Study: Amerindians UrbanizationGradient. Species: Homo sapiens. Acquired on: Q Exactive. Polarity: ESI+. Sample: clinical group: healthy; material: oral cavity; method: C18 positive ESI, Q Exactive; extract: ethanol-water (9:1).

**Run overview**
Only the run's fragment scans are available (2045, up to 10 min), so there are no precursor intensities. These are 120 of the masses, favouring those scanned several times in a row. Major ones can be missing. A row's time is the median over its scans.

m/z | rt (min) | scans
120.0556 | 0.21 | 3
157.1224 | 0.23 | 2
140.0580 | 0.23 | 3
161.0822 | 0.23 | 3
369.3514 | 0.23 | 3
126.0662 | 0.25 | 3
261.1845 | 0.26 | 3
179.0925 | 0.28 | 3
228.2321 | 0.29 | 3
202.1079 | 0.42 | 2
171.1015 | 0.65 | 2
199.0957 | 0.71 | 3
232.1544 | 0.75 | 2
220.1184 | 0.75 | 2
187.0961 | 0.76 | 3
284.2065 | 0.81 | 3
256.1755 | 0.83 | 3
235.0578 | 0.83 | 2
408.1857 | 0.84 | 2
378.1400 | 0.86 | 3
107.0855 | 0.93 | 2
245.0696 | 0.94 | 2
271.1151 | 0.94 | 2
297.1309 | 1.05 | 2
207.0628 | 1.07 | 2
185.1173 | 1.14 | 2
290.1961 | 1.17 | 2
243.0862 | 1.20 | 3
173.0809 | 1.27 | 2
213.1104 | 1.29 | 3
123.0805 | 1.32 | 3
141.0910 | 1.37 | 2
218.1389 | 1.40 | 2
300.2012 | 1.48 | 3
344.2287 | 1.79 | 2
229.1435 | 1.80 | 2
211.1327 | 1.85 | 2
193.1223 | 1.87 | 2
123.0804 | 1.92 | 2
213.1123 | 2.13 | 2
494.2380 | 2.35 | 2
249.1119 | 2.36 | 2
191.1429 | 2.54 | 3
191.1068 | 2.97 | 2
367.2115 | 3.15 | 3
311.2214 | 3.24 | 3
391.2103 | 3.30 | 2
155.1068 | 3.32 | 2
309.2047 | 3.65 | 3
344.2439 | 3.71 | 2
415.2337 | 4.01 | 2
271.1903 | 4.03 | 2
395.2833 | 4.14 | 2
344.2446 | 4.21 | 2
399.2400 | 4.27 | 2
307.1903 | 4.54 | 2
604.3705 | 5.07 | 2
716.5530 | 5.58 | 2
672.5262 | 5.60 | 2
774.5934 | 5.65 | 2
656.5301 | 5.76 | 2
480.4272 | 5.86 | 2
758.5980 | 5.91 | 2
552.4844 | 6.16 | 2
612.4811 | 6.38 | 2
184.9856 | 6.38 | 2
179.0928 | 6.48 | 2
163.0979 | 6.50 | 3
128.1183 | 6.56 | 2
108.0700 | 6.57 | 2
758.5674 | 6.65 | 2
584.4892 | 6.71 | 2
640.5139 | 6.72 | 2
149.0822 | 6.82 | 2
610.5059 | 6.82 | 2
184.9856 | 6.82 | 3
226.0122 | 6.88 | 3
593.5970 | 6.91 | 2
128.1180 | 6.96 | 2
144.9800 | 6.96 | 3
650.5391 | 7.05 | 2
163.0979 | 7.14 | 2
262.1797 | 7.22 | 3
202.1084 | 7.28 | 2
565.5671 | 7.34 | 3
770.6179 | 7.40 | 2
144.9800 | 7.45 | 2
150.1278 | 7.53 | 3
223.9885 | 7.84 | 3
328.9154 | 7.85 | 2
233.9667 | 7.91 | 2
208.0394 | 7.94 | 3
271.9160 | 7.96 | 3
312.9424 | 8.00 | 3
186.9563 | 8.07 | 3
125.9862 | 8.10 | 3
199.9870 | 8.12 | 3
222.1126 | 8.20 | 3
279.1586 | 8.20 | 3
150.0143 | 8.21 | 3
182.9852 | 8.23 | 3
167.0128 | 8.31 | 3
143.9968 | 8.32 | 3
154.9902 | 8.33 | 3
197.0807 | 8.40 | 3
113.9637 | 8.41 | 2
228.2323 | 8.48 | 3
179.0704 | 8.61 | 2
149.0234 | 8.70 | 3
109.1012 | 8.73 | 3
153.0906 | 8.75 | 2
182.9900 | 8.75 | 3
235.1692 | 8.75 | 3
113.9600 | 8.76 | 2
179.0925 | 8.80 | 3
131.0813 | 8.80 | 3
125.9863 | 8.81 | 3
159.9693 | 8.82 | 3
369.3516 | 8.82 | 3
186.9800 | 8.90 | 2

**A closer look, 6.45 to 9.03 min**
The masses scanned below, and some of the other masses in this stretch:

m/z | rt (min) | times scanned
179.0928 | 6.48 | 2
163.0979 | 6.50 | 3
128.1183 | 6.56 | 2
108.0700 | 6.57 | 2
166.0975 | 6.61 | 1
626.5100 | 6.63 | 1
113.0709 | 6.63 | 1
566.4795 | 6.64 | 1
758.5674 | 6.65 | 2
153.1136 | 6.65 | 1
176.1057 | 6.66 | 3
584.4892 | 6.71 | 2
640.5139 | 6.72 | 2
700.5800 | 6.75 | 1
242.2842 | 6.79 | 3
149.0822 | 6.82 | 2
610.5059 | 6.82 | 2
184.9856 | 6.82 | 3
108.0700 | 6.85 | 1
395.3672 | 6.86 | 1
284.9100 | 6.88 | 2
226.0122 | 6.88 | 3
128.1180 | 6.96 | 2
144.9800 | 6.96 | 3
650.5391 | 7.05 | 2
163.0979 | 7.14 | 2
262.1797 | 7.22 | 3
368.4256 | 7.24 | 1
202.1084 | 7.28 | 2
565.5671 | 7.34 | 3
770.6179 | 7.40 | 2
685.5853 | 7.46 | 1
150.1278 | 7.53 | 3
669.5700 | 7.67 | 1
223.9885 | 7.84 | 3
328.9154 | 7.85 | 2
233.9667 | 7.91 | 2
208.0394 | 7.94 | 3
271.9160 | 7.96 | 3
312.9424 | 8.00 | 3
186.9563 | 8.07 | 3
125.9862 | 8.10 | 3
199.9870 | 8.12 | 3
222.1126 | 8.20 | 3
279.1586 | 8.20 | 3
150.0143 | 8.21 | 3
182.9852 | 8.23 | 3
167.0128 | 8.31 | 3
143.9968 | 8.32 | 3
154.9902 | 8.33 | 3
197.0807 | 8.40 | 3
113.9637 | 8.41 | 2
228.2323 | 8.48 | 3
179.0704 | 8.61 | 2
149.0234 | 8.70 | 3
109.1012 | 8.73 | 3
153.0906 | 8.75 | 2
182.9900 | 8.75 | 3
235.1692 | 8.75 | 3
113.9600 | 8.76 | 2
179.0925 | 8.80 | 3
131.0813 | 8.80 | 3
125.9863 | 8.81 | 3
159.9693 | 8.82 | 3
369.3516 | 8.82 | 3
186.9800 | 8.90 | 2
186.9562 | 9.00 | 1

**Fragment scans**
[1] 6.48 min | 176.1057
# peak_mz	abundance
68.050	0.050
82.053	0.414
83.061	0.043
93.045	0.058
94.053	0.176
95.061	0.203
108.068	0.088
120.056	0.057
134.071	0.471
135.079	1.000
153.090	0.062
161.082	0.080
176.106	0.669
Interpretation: By mass alone: 68.050 C4H6N+.

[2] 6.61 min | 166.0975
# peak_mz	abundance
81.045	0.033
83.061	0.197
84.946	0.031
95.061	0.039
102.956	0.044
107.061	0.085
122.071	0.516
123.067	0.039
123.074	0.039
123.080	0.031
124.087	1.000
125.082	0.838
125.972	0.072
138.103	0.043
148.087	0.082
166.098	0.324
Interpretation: C8H12N3O+; most likely C8H11N3O as [M+H]+. No structure assigned.
Structure candidates for C8H11N3O [M+H]+, most likely first: N-[(2-methylpyrimidin-4-yl)methyl]acetamide, CC(=O)NCc1ccnc(C)n1 5%; CC(=O)Cc1cnc(C)nc1N (in silico) 5%; Cc1ncc(CCC=O)c(N)n1 (in silico) 3%; not listed 87%
Peak assignments: 83.061: C4H7N2+ (loss of C4H5NO); 107.061: C6H7N2+ (loss of C2H5NO); 122.071: C6H8N3+ (loss of C2H4O); 124.087: C6H10N3+ (loss of C2H2O); 138.103: C7H12N3+ (loss of CO); 148.087: C8H10N3+ (loss of H2O); 166.098: C8H12N3O+ precursor

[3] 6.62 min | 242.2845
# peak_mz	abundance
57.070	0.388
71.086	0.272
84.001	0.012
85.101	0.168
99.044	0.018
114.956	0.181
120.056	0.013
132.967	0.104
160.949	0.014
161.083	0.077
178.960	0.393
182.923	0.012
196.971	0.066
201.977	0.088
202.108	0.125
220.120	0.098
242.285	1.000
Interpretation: Composition C16H36N+; not identified further.

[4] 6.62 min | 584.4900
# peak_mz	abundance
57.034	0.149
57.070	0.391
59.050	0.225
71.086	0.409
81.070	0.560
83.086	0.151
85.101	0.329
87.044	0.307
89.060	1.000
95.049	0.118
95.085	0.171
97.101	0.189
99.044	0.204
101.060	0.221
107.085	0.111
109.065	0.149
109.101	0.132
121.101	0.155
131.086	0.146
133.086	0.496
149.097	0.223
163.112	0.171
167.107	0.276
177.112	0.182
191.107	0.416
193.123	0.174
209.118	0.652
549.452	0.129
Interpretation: Tentative composition C34H66NO6+. Another ion of the same compound would help confirm this.
Peak assignments: 57.034: C3H5O+; 57.070: C4H9+; 59.050: C3H7O+; 71.086: C5H11+; 81.070: C6H9+; 83.086: C6H11+; 85.101: C6H13+; 87.044: C4H7O2+; 95.049: C6H7O+; 95.085: C7H11+; 97.101: C7H13+; 99.044: C5H7O2+; 101.060: C5H9O2+; 107.085: C8H11+; 109.065: C7H9O+; 109.101: C8H13+; 131.086: C10H11+; 149.097: C10H13O+; 163.112: C11H15O+; 167.107: C10H15O2+; 191.107: C12H15O2+; 193.123: C12H17O2+; 209.118: C12H17O3+; 549.452: C34H61O5+ (loss of H2O + NH3)

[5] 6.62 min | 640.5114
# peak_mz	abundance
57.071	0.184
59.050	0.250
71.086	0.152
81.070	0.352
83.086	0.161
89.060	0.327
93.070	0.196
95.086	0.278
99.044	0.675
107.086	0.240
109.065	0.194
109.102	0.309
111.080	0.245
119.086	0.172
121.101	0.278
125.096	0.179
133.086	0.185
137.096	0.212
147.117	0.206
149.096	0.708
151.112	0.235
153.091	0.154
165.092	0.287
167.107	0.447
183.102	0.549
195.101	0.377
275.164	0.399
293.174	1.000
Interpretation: C37H70NO7+; most likely C37H66O7 as [M+NH4]+. No structure assigned. This scan alone may not settle the call.
Peak assignments: 57.071: C4H9+; 59.050: C3H7O+; 71.086: C5H11+; 81.070: C6H9+; 83.086: C6H11+; 93.070: C7H9+; 95.086: C7H11+; 99.044: C5H7O2+; 107.086: C8H11+; 109.065: C7H9O+; 109.102: C8H13+; 111.080: C7H11O+; 119.086: C9H11+; 137.096: C9H13O+; 147.117: C11H15+; 149.096: C10H13O+; 151.112: C10H15O+; 153.091: C9H13O2+; 165.092: C10H13O2+; 167.107: C10H15O2+; 183.102: C10H15O3+; 195.101: C11H15O3+; 275.164: C17H23O3+; 293.174: C17H25O4+

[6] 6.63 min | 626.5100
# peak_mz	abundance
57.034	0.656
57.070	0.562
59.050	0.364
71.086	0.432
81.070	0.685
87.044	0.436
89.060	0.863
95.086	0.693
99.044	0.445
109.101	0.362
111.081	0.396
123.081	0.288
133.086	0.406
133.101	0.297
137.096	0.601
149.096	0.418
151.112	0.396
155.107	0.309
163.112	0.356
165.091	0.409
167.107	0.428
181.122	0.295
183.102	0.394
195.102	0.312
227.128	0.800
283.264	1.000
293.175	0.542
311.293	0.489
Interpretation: Tentative composition C38H69NNaO4+. Another ion of the same compound would help confirm this.
Peak assignments: 57.034: C3H5O+; 57.070: C4H9+; 59.050: C3H7O+; 71.086: C5H11+; 81.070: C6H9+; 87.044: C4H7O2+; 95.086: C7H11+; 99.044: C5H7O2+; 109.101: C8H13+; 111.081: C7H11O+; 133.101: C10H13+; 137.096: C9H13O+; 149.096: C10H13O+; 151.112: C10H15O+; 155.107: C9H15O2+; 163.112: C11H15O+; 165.091: C10H13O2+; 167.107: C10H15O2+; 181.122: C11H17O2+; 183.102: C10H15O3+; 195.102: C11H15O3+; 227.128: C12H19O4+; 283.264: C18H35O2+; 293.175: C17H25O4+; 311.293: C20H39O2+

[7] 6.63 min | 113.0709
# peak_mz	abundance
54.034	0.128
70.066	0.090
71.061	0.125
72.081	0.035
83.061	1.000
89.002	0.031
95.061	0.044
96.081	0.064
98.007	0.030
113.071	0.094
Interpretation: C5H9N2O+; most likely C5H8N2O as [M+H]+. No structure assigned.
Peak assignments: 54.034: C3H4N+ (loss of C2H5NO); 70.066: C4H8N+ (loss of HNCO); 71.061: C3H7N2+ (loss of C2H2O); 83.061: C4H7N2+ (loss of CH2O); 95.061: C5H7N2+ (loss of H2O); 113.071: C5H9N2O+ precursor

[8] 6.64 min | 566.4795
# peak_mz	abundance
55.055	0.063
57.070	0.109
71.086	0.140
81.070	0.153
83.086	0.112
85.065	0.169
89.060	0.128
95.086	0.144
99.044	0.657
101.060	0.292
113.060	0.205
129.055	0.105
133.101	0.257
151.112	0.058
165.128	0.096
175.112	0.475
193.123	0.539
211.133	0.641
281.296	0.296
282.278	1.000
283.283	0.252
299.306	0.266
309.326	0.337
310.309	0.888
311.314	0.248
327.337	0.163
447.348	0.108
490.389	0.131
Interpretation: By mass alone: 133.101 C10H13+, 101.060 C5H9O2+, 95.086 C7H11+, 89.060 C4H9O2+, 85.065 C5H9O+, 83.086 C6H11+, 81.070 C6H9+, 71.086 C5H11+, 57.070 C4H9+, 55.055 C4H7+.

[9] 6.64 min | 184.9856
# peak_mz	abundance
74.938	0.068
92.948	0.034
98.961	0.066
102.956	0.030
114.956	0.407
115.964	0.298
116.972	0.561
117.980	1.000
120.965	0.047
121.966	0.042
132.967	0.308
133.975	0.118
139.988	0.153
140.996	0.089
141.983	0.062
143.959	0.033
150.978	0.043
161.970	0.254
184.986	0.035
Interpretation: Reads as inorganic or metal-containing ion.

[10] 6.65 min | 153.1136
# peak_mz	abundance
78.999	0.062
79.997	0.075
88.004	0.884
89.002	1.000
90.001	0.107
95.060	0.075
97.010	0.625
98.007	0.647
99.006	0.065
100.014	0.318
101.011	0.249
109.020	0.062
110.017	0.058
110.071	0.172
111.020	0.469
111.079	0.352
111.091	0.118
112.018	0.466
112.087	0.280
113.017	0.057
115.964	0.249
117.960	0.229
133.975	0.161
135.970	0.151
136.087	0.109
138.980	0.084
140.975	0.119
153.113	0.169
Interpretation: Tentative composition C7H13N4+. Much of the strong signal is not assigned to this ion.

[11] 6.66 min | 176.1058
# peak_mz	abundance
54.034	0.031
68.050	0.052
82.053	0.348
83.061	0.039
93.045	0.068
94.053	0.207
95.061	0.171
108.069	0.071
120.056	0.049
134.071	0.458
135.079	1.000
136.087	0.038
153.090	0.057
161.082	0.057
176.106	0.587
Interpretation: Tentative composition C11H14NO+. The call may need more than this one scan.

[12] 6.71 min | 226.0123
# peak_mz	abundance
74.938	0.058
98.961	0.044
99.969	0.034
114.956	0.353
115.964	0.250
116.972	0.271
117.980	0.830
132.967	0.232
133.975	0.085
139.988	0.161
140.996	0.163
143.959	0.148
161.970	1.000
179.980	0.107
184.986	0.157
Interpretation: Reads as inorganic or metal-containing ion.

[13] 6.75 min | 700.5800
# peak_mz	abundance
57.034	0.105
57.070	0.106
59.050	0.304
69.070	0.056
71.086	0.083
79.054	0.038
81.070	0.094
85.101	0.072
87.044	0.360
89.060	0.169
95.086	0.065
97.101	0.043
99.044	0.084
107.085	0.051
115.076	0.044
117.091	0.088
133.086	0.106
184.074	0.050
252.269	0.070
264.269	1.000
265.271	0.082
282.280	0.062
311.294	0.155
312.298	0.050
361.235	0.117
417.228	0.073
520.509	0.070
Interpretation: By mass alone: 107.085 C8H11+, 95.086 C7H11+, 89.060 C4H9O2+, 87.044 C4H7O2+, 85.101 C6H13+, 81.070 C6H9+, 71.086 C5H11+, 69.070 C5H9+, 59.050 C3H7O+, 57.070 C4H9+, 57.034 C3H5O+. Often a marker: 89.060 (polyethylene glycol unit); isomers are possible.

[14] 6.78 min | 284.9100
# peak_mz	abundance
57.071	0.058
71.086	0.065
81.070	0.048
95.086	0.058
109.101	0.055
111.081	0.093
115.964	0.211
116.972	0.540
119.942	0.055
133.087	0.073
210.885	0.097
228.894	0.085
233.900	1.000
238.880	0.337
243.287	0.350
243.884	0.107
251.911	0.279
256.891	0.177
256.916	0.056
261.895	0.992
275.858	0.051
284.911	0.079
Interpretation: Reads as inorganic or metal-containing ion.

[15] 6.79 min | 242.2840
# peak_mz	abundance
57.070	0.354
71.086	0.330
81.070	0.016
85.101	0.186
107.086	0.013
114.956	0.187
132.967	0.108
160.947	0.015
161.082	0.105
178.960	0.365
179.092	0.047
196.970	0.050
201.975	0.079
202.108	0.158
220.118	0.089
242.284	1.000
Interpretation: Composition C16H36N+; not identified further.

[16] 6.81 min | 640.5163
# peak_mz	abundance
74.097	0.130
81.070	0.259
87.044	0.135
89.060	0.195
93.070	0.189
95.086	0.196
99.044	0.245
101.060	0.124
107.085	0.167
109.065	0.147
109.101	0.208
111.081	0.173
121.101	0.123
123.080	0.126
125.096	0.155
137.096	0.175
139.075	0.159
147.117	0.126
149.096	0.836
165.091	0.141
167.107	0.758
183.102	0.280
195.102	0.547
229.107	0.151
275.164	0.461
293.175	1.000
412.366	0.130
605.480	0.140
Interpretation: Precursor loses H2O + NH3 to 605.480. By mass alone: 149.096 C10H13O+, 147.117 C11H15+, 137.096 C9H13O+, 109.101 C8H13+, 107.085 C8H11+, 95.086 C7H11+, 93.070 C7H9+, 89.060 C4H9O2+, 87.044 C4H7O2+, 81.070 C6H9+, 74.097 C4H12N+. Often a marker: 89.060 (polyethylene glycol unit); isomers are possible. Ranked ion formulas (unconfirmed): C37H70NO7+, score 0.45.

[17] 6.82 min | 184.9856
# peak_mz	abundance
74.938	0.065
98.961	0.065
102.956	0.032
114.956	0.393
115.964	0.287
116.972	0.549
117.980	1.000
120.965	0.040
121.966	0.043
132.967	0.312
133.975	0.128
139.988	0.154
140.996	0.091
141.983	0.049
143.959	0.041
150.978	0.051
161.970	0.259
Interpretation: Reads as inorganic or metal-containing ion.

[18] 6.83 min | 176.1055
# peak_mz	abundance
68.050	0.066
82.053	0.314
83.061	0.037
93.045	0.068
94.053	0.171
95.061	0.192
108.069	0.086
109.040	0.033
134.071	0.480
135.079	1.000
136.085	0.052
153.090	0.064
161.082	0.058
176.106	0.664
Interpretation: By mass alone: 68.050 C4H6N+.

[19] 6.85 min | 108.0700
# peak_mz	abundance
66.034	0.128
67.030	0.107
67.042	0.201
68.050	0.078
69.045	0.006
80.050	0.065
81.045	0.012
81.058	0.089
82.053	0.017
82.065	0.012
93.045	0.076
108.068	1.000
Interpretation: By mass alone: 93.045 C5H5N2+, 81.045 C4H5N2+, 80.050 C5H6N+, 68.050 C4H6N+, 67.030 C3H3N2+, 66.034 C4H4N+.

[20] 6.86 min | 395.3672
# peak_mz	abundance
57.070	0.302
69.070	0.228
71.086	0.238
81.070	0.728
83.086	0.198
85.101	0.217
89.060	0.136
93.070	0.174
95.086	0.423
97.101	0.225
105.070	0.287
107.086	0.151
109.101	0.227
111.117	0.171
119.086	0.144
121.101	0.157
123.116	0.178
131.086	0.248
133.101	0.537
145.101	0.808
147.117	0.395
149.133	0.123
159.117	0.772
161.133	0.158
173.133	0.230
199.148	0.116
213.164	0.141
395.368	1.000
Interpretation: C29H47+; most likely C29H50O2 as [M+H-2H2O]+. No structure assigned. Likely class: Steroids and steroid derivatives.
Peak assignments: 57.070: C4H9+; 69.070: C5H9+; 71.086: C5H11+; 81.070: C6H9+; 83.086: C6H11+; 85.101: C6H13+; 93.070: C7H9+; 95.086: C7H11+; 97.101: C7H13+; 105.070: C8H9+; 107.086: C8H11+; 109.101: C8H13+; 111.117: C8H15+; 119.086: C9H11+; 123.116: C9H15+; 131.086: C10H11+; 133.101: C10H13+; 145.101: C11H13+; 147.117: C11H15+; 149.133: C11H17+; 159.117: C12H15+; 161.133: C12H17+; 173.133: C13H17+; 199.148: C15H19+ (loss of C14H28); 213.164: C16H21+ (loss of C13H26); 395.368: C29H47+ precursor

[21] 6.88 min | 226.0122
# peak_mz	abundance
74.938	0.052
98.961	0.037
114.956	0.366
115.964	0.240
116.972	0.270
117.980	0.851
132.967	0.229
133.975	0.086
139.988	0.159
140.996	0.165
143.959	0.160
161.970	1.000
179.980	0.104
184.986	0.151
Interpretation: Reads as inorganic or metal-containing ion.

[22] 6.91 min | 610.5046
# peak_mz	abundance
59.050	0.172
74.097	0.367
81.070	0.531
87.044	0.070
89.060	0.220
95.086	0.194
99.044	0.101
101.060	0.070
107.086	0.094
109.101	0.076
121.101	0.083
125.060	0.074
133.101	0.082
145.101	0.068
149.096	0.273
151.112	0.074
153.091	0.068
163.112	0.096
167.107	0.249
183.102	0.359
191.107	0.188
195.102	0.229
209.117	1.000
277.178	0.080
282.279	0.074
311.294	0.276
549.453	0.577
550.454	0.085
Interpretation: Ranked ion formulas (unconfirmed): C36H68NO6+, score 0.86. If C36H68NO6+: assigned product ions: 549.453 C34H61O5+, 311.294 C20H39O2+, 282.279 C18H36NO+, 209.117 C12H17O3+, 195.102 C11H15O3+, 191.107 C12H15O2+, 183.102 C10H15O3+, 167.107 C10H15O2+, 163.112 C11H15O+, 153.091 C9H13O2+, 151.112 C10H15O+, 149.096 C10H13O+, 145.101 C11H13+, 133.101 C10H13+, 125.060 C7H9O2+, 109.101 C8H13+, 107.086 C8H11+, 101.060 C5H9O2+, 99.044 C5H7O2+, 95.086 C7H11+, 87.044 C4H7O2+, 81.070 C6H9+, 59.050 C3H7O+.

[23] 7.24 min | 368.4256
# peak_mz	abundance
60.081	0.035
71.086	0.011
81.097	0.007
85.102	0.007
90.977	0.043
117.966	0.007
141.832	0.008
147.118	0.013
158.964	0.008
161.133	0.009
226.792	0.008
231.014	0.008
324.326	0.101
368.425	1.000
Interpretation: By mass alone: 161.133 C12H17+, 147.118 C11H15+, 85.102 C6H13+, 71.086 C5H11+, 60.081 C3H10N+.

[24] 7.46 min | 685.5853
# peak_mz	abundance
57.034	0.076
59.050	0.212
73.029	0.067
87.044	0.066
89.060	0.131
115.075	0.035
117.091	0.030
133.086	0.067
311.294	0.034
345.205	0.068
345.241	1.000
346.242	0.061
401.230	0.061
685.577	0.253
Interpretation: By mass alone: 89.060 C4H9O2+, 87.044 C4H7O2+, 73.029 C3H5O2+, 59.050 C3H7O+, 57.034 C3H5O+.

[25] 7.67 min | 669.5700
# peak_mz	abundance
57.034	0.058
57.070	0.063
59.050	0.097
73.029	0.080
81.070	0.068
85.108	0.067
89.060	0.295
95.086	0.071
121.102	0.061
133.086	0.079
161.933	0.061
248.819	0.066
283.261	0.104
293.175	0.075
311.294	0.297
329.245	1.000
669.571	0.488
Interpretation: By mass alone: 95.086 C7H11+, 89.060 C4H9O2+, 81.070 C6H9+, 73.029 C3H5O2+, 59.050 C3H7O+, 57.070 C4H9+, 57.034 C3H5O+. Often a marker: 89.060 (polyethylene glycol unit); isomers are possible.

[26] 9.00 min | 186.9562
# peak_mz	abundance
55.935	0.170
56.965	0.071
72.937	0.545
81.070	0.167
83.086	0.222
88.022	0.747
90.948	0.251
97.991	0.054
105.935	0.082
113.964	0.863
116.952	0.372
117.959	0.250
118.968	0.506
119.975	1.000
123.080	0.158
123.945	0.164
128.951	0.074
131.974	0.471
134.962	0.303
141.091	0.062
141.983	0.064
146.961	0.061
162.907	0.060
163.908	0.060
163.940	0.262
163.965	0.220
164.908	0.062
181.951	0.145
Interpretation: Not annotated.

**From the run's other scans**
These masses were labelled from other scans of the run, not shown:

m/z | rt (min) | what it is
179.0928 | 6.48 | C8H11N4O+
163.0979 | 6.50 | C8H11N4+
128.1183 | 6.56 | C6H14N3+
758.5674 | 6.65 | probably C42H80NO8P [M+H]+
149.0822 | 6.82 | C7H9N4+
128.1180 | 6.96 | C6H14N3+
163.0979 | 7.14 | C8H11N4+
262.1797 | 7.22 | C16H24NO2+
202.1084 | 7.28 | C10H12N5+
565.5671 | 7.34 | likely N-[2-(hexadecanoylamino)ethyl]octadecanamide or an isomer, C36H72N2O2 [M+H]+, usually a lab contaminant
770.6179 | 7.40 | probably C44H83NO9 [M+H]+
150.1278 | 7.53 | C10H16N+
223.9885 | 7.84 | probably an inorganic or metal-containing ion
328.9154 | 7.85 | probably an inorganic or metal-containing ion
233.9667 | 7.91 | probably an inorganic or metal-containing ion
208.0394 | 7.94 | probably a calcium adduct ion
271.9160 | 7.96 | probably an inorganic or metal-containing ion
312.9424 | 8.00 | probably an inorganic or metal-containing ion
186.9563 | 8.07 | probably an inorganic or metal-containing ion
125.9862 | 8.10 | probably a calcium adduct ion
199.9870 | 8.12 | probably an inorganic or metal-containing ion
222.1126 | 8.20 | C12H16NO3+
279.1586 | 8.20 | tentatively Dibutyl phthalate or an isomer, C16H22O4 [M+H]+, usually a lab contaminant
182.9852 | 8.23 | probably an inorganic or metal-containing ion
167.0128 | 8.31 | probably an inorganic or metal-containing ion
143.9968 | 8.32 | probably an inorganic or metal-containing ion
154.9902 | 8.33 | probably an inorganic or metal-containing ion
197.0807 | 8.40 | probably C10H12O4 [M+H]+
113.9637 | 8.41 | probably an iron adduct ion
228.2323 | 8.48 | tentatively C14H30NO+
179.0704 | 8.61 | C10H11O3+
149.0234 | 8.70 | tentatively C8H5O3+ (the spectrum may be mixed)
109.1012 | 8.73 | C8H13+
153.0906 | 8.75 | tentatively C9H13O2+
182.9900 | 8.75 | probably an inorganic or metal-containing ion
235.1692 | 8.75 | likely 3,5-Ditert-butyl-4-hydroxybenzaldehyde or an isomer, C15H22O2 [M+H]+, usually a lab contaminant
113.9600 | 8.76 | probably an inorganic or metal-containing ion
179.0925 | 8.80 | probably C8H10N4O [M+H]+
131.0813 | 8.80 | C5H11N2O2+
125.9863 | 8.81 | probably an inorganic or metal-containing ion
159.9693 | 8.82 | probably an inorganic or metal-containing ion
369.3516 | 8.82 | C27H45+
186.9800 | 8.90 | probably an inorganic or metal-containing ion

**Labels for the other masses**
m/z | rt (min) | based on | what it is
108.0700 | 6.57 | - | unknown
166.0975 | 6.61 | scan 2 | probably C8H11N3O [M+H]+
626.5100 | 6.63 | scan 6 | tentatively C38H69NNaO4+
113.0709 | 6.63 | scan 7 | probably C5H8N2O [M+H]+
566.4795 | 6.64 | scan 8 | unknown
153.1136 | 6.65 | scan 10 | tentatively C7H13N4+ (the spectrum may be mixed)
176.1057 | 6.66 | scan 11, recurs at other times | tentatively C11H14NO+ (perhaps background, or a peak's tail)
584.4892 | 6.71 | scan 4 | tentatively C34H66NO6+
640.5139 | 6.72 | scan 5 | probably C37H66O7 [M+NH4]+
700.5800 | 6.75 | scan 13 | unknown
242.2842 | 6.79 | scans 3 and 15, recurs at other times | probably C16H36N+ (perhaps background, or a peak's tail)
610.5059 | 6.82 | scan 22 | unknown
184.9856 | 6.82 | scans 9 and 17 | probably an inorganic or metal-containing ion
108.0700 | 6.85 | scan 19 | unknown
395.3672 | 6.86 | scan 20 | probably C29H50O2 [M+H-2H2O]+
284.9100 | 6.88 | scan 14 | probably an inorganic or metal-containing ion
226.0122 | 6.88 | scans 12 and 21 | probably an inorganic or metal-containing ion
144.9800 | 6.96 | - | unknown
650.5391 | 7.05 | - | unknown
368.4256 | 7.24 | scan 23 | unknown
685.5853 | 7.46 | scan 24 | unknown
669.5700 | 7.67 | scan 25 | unknown
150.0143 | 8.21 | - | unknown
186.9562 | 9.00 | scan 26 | unknown